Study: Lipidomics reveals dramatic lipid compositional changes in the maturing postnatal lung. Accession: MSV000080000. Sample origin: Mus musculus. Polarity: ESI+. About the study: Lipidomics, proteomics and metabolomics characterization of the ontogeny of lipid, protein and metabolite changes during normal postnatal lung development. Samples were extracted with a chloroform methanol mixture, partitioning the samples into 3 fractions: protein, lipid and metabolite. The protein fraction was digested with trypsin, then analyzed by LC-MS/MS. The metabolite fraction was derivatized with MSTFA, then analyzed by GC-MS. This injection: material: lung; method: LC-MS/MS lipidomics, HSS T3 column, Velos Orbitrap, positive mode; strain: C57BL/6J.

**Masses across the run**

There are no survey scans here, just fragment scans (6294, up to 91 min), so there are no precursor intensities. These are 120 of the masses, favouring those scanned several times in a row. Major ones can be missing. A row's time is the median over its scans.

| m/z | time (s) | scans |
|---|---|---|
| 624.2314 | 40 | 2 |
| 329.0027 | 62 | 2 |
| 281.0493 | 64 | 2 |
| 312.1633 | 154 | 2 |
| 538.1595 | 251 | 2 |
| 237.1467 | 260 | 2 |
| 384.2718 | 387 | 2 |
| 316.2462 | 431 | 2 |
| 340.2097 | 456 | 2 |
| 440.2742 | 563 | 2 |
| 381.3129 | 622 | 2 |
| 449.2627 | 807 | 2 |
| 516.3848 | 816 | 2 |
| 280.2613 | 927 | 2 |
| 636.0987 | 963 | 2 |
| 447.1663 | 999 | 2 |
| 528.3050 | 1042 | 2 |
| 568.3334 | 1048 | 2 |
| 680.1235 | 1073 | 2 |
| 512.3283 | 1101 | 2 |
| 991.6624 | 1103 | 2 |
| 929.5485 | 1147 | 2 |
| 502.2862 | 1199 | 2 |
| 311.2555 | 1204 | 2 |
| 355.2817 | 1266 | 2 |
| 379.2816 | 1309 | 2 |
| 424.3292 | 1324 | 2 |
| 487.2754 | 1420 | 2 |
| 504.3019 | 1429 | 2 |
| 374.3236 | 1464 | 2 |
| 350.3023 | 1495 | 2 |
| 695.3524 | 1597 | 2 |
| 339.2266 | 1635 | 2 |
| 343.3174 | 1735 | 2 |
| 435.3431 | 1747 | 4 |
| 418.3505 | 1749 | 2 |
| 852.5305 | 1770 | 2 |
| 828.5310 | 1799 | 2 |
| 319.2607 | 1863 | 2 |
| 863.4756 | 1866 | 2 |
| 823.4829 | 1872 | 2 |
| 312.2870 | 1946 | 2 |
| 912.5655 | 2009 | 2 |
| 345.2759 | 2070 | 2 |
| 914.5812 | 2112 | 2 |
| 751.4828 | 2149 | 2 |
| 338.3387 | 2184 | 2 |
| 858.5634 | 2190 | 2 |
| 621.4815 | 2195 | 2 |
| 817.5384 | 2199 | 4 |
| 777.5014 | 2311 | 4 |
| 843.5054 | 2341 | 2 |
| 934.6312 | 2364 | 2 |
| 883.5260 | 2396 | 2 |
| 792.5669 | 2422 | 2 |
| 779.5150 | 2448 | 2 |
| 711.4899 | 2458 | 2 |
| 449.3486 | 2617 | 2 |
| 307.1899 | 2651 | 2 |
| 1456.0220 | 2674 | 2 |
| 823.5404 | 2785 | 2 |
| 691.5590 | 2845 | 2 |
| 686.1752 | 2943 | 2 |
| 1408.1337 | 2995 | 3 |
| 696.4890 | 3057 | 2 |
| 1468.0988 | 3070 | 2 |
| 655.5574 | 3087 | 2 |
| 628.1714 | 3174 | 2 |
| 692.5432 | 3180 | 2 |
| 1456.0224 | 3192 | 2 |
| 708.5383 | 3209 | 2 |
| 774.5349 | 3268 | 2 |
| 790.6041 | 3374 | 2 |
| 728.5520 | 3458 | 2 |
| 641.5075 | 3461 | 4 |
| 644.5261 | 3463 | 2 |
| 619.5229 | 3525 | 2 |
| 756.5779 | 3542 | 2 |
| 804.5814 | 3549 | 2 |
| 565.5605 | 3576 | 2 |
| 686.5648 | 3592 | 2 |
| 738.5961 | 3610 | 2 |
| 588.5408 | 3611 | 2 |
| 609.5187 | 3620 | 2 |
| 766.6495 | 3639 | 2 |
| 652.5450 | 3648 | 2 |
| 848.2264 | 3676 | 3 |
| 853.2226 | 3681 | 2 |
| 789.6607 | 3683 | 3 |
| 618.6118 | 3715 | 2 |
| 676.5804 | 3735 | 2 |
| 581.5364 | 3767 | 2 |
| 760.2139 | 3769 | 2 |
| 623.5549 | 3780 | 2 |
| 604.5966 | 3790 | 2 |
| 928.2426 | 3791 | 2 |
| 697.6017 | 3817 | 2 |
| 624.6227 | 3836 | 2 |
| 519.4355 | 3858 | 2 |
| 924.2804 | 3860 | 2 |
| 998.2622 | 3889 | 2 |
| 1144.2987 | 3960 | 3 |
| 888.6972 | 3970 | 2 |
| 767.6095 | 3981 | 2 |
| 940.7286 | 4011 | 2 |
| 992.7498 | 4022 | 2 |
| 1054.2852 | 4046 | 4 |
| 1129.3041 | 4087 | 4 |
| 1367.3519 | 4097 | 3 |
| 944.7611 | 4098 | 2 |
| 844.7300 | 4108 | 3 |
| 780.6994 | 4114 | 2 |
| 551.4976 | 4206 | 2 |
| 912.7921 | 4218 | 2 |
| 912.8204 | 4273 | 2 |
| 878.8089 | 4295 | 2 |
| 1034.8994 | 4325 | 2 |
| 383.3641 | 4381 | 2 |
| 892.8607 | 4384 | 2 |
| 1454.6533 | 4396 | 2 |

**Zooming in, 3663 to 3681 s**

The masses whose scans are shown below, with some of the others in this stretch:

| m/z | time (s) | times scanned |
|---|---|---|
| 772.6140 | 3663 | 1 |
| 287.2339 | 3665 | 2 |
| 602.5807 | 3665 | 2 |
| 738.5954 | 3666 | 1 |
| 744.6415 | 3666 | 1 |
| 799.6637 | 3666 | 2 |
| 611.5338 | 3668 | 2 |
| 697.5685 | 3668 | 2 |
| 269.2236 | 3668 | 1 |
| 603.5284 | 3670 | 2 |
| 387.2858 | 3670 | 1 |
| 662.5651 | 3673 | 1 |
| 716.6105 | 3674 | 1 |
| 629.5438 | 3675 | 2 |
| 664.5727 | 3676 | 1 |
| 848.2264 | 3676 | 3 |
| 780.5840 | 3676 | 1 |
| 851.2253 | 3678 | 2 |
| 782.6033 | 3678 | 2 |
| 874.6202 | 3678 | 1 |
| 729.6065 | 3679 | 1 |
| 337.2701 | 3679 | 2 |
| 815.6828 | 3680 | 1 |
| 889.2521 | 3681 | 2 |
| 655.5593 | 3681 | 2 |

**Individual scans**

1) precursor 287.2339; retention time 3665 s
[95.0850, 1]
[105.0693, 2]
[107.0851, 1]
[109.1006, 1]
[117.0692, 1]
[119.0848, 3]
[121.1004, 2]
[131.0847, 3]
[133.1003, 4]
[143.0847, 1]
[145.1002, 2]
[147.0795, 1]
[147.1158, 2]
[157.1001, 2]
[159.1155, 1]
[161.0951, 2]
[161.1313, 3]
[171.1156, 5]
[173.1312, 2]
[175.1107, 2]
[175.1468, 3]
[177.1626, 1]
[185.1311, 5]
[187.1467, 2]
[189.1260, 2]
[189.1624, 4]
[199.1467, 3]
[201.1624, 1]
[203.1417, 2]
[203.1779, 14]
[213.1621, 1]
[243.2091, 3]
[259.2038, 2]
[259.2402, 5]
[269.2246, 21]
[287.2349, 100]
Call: Fragments: 269.2246 C20H29+, 259.2402 C19H31+, 203.1779 C15H23+, 171.1156 C13H15+. Composition C20H31O+; not identified further. (p = 1.00)

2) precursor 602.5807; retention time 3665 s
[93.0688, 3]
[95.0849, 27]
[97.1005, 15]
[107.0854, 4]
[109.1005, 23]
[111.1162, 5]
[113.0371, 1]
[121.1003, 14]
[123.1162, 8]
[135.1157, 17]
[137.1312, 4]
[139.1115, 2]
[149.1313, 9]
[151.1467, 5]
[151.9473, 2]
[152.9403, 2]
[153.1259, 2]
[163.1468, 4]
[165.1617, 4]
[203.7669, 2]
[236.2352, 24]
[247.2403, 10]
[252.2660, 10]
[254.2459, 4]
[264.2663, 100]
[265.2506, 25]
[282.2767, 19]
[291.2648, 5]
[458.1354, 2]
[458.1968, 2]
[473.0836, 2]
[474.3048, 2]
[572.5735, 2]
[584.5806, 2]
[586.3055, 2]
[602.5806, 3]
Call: Peaks explained: 265.2506 C18H33O+, 264.2663 C18H34N+, 95.0849 C7H11+. Lipid: Cer 18:1;O2/22:1 (C40H77NO3, [M+H-H2O]+). Double-bond positions are not determined.

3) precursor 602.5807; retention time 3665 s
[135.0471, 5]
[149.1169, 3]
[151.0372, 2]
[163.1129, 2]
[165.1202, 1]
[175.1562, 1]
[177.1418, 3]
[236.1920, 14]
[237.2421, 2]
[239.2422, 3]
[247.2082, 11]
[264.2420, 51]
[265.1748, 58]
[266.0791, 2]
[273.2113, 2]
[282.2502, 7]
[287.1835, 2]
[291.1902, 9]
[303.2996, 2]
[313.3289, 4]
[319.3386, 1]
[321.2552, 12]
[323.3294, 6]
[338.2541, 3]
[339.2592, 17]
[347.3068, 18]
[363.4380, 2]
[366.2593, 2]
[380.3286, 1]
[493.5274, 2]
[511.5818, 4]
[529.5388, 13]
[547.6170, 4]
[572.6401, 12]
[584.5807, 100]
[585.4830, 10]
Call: Composition C40H76NO2+; not identified further. This scan alone may not settle the call.

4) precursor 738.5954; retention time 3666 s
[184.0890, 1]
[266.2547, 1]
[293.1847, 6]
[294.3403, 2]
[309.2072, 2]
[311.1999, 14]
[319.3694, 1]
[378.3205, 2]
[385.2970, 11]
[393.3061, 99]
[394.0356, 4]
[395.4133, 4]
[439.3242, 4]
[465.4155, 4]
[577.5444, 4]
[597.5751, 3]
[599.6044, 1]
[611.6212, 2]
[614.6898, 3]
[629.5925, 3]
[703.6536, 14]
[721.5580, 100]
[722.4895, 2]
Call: Ion formula probably C47H80NO5+. This ion alone may not settle the call.

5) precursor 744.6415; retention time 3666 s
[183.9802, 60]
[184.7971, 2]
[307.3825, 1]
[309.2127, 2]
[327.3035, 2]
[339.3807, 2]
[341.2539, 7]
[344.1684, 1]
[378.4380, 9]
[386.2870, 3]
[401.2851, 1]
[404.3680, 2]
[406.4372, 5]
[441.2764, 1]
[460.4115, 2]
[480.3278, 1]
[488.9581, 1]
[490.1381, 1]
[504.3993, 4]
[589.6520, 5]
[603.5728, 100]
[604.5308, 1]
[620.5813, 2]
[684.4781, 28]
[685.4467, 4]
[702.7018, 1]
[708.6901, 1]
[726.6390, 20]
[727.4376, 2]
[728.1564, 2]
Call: Ion formula probably C47H86NO5+. This scan alone may not settle the call.

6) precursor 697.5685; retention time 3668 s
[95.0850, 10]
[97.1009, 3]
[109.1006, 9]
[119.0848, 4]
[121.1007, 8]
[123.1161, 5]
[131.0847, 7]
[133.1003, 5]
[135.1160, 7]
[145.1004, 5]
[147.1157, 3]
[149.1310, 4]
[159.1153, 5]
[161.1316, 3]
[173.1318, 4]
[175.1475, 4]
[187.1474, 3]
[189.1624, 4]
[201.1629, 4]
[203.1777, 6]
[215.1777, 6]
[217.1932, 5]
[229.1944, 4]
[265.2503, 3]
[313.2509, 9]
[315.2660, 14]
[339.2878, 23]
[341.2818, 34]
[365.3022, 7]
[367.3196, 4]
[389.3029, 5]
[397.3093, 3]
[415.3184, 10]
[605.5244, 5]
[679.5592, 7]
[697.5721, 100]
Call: Precursor loses H2O to 679.5592. Fragment formulas: 341.2818 C24H37O+, 339.2878 C21H39O3+, 315.2660 C22H35O+. Likely formula C45H76O5 ([M+H]+, ion C45H77O5+). (p = 0.77) Likely class: Glycerolipids.

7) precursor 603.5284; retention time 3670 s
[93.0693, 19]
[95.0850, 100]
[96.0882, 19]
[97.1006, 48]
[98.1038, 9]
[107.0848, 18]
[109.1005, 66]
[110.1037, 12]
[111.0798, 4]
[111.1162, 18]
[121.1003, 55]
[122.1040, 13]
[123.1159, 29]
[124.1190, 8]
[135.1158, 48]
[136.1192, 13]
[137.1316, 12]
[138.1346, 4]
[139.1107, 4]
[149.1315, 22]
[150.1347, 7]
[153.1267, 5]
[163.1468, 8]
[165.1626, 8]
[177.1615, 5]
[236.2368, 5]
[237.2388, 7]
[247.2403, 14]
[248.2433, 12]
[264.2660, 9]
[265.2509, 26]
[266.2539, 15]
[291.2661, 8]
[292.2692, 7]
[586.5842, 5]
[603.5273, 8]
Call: Assigned product ions: 121.1003 C9H13+, 109.1005 C8H13+, 95.0850 C7H11+. Likely formula C39H72O5 ([M+H-H2O]+, ion C39H71O4+). (p = 0.92) Likely class: Glycerolipids.

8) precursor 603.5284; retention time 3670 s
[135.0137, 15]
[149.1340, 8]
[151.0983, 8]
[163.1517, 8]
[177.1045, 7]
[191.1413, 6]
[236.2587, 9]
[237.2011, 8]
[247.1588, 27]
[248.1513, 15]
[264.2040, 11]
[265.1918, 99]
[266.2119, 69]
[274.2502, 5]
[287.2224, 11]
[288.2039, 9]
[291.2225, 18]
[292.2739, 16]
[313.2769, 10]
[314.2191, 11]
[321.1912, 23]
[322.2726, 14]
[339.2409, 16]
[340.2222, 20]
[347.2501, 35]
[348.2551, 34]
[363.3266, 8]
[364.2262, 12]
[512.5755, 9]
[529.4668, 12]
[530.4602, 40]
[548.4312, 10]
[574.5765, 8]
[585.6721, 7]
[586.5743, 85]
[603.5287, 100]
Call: Composition C39H71O4+; not identified further. This scan alone may not settle the call. Much of the strong signal is not assigned to this ion.

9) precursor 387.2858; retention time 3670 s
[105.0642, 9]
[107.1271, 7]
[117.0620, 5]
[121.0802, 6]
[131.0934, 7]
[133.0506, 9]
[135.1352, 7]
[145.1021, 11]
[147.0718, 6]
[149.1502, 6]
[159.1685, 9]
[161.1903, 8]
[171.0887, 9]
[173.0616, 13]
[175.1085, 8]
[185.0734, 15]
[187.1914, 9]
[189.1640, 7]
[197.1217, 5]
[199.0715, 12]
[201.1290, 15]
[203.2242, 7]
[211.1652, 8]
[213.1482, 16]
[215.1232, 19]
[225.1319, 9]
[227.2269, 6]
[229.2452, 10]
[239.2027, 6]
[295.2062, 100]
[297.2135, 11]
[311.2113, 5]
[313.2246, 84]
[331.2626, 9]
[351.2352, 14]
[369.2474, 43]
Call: Ion formula probably C25H39O3+. Much of the strong signal is not assigned to this ion.

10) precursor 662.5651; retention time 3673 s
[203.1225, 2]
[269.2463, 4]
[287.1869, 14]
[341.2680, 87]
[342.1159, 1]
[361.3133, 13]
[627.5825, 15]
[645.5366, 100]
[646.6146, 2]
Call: Composition C41H76NO5+; not identified further. This scan alone may not settle the call.

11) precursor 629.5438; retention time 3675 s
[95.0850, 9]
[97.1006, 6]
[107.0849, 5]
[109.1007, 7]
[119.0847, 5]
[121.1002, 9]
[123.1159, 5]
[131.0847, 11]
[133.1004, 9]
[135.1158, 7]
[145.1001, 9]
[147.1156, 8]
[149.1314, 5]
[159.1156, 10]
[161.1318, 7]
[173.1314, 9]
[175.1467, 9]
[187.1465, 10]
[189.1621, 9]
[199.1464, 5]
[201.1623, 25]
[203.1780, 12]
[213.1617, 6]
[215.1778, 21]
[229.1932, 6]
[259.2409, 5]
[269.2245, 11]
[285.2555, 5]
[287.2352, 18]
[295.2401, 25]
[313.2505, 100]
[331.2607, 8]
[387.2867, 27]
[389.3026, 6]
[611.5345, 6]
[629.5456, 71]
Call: Assigned product ions: 387.2867 C25H39O3+, 313.2505 C22H33O+. Composition C41H73O4+; not identified further. (p = 1.00) Likely class: Glycerolipids.

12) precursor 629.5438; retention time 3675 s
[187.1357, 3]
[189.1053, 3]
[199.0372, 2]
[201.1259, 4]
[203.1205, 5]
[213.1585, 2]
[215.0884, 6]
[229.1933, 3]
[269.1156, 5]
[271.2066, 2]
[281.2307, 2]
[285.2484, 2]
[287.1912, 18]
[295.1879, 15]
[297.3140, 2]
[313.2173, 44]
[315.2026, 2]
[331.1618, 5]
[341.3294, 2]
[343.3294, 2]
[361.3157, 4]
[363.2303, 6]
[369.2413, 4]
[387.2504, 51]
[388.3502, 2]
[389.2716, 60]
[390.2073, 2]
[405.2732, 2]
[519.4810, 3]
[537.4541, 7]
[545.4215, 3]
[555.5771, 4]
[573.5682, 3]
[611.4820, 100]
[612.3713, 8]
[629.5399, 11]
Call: Composition C41H73O4+; not identified further. This scan alone may not settle the call. Much of the strong signal is not assigned to this ion.

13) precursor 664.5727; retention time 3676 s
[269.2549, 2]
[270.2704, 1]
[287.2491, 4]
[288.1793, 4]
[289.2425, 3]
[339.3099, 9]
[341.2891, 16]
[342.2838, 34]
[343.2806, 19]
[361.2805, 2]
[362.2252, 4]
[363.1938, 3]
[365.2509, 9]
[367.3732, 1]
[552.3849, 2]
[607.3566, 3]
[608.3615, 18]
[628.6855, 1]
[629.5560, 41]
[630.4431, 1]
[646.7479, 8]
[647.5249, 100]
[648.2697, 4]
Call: Ion formula probably C41H76NO5+. The selected precursor is its M+2 isotope peak.

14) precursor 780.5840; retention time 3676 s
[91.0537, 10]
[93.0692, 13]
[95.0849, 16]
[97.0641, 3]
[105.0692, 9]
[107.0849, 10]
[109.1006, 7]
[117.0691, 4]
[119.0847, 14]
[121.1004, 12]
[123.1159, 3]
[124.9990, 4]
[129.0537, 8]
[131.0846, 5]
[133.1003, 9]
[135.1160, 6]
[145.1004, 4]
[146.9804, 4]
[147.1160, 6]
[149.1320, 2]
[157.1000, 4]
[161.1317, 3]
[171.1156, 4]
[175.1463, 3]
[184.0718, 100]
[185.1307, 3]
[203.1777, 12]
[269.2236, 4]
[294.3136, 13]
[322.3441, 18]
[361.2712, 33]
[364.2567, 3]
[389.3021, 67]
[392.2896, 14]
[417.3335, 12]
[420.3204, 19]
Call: Peaks explained: 420.3204 C22H47NO4P+, 389.3021 C25H41O3+, 361.2712 C23H37O3+, 322.3441 C22H44N+, 184.0718 C5H15NO4P+, 95.0849 C7H11+. Composition C45H83NO7P+; not identified further. (p = 1.00) Likely class: Glycerophospholipids.

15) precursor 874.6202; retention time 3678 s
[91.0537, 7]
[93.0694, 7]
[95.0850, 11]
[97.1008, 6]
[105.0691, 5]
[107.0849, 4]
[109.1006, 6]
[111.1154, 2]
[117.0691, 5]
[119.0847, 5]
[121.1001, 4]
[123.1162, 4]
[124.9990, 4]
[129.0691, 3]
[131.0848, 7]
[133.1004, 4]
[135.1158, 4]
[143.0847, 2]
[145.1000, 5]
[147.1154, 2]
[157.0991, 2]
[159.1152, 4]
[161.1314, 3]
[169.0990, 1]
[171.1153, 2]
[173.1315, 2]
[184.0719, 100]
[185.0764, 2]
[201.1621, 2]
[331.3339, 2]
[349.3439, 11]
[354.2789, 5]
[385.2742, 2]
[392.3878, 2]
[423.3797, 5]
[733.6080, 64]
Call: Fragment formulas: 349.3439 C24H45O+, 184.0719 C5H15NO4P+, 95.0850 C7H11+. Composition C51H89NO8P+; not identified further. (p = 0.93) Likely class: Glycerophospholipids.

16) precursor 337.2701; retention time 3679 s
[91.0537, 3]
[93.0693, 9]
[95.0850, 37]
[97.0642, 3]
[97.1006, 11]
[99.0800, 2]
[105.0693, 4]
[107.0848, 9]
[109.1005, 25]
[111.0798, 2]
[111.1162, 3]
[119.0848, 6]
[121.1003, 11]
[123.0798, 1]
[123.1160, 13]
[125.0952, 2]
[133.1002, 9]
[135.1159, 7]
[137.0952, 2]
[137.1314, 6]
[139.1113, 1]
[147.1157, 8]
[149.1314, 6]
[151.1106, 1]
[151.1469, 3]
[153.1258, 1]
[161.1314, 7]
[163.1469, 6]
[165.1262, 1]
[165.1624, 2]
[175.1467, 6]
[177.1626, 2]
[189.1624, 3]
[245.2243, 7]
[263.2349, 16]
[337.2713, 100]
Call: Fragment formulas: 263.2349 C18H31O+, 123.1160 C9H15+, 109.1005 C8H13+, 95.0850 C7H11+. Likely the lipid MG 18:2 (C21H38O4, [M+H-H2O]+). (p = 0.72)

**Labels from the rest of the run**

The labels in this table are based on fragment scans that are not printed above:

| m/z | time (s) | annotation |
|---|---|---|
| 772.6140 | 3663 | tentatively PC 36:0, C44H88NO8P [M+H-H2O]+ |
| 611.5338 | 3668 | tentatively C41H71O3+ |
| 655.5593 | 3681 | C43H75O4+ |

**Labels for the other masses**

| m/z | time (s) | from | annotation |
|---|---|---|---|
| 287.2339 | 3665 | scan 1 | C20H31O+ |
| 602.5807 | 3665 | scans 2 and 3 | Cer 18:1;O2/22:1, C40H77NO3 [M+H-H2O]+ |
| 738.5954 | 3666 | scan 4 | tentatively C47H80NO5+ |
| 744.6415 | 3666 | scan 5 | tentatively C47H86NO5+ |
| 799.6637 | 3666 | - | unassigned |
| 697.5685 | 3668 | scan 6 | probably C45H76O5 [M+H]+ |
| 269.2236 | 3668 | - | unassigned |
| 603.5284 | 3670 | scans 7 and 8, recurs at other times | probably C39H72O5 [M+H-H2O]+ (perhaps background, or a peak's tail) |
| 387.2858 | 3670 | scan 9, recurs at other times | tentatively C25H39O3+ (the spectrum may be mixed) (perhaps background, or a peak's tail) |
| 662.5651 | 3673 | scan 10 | probably C41H76NO5+ |
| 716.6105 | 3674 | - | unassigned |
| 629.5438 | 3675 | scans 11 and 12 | C41H73O4+ |
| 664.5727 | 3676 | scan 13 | perhaps an isotope peak of C41H76NO5+ |
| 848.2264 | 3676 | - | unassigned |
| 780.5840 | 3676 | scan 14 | C45H83NO7P+ |
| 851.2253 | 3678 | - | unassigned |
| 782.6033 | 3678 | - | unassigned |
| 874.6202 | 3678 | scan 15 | C51H89NO8P+ |
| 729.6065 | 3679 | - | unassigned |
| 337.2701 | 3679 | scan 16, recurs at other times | likely MG 18:2, C21H38O4 [M+H-H2O]+ (perhaps background, or a peak's tail) |
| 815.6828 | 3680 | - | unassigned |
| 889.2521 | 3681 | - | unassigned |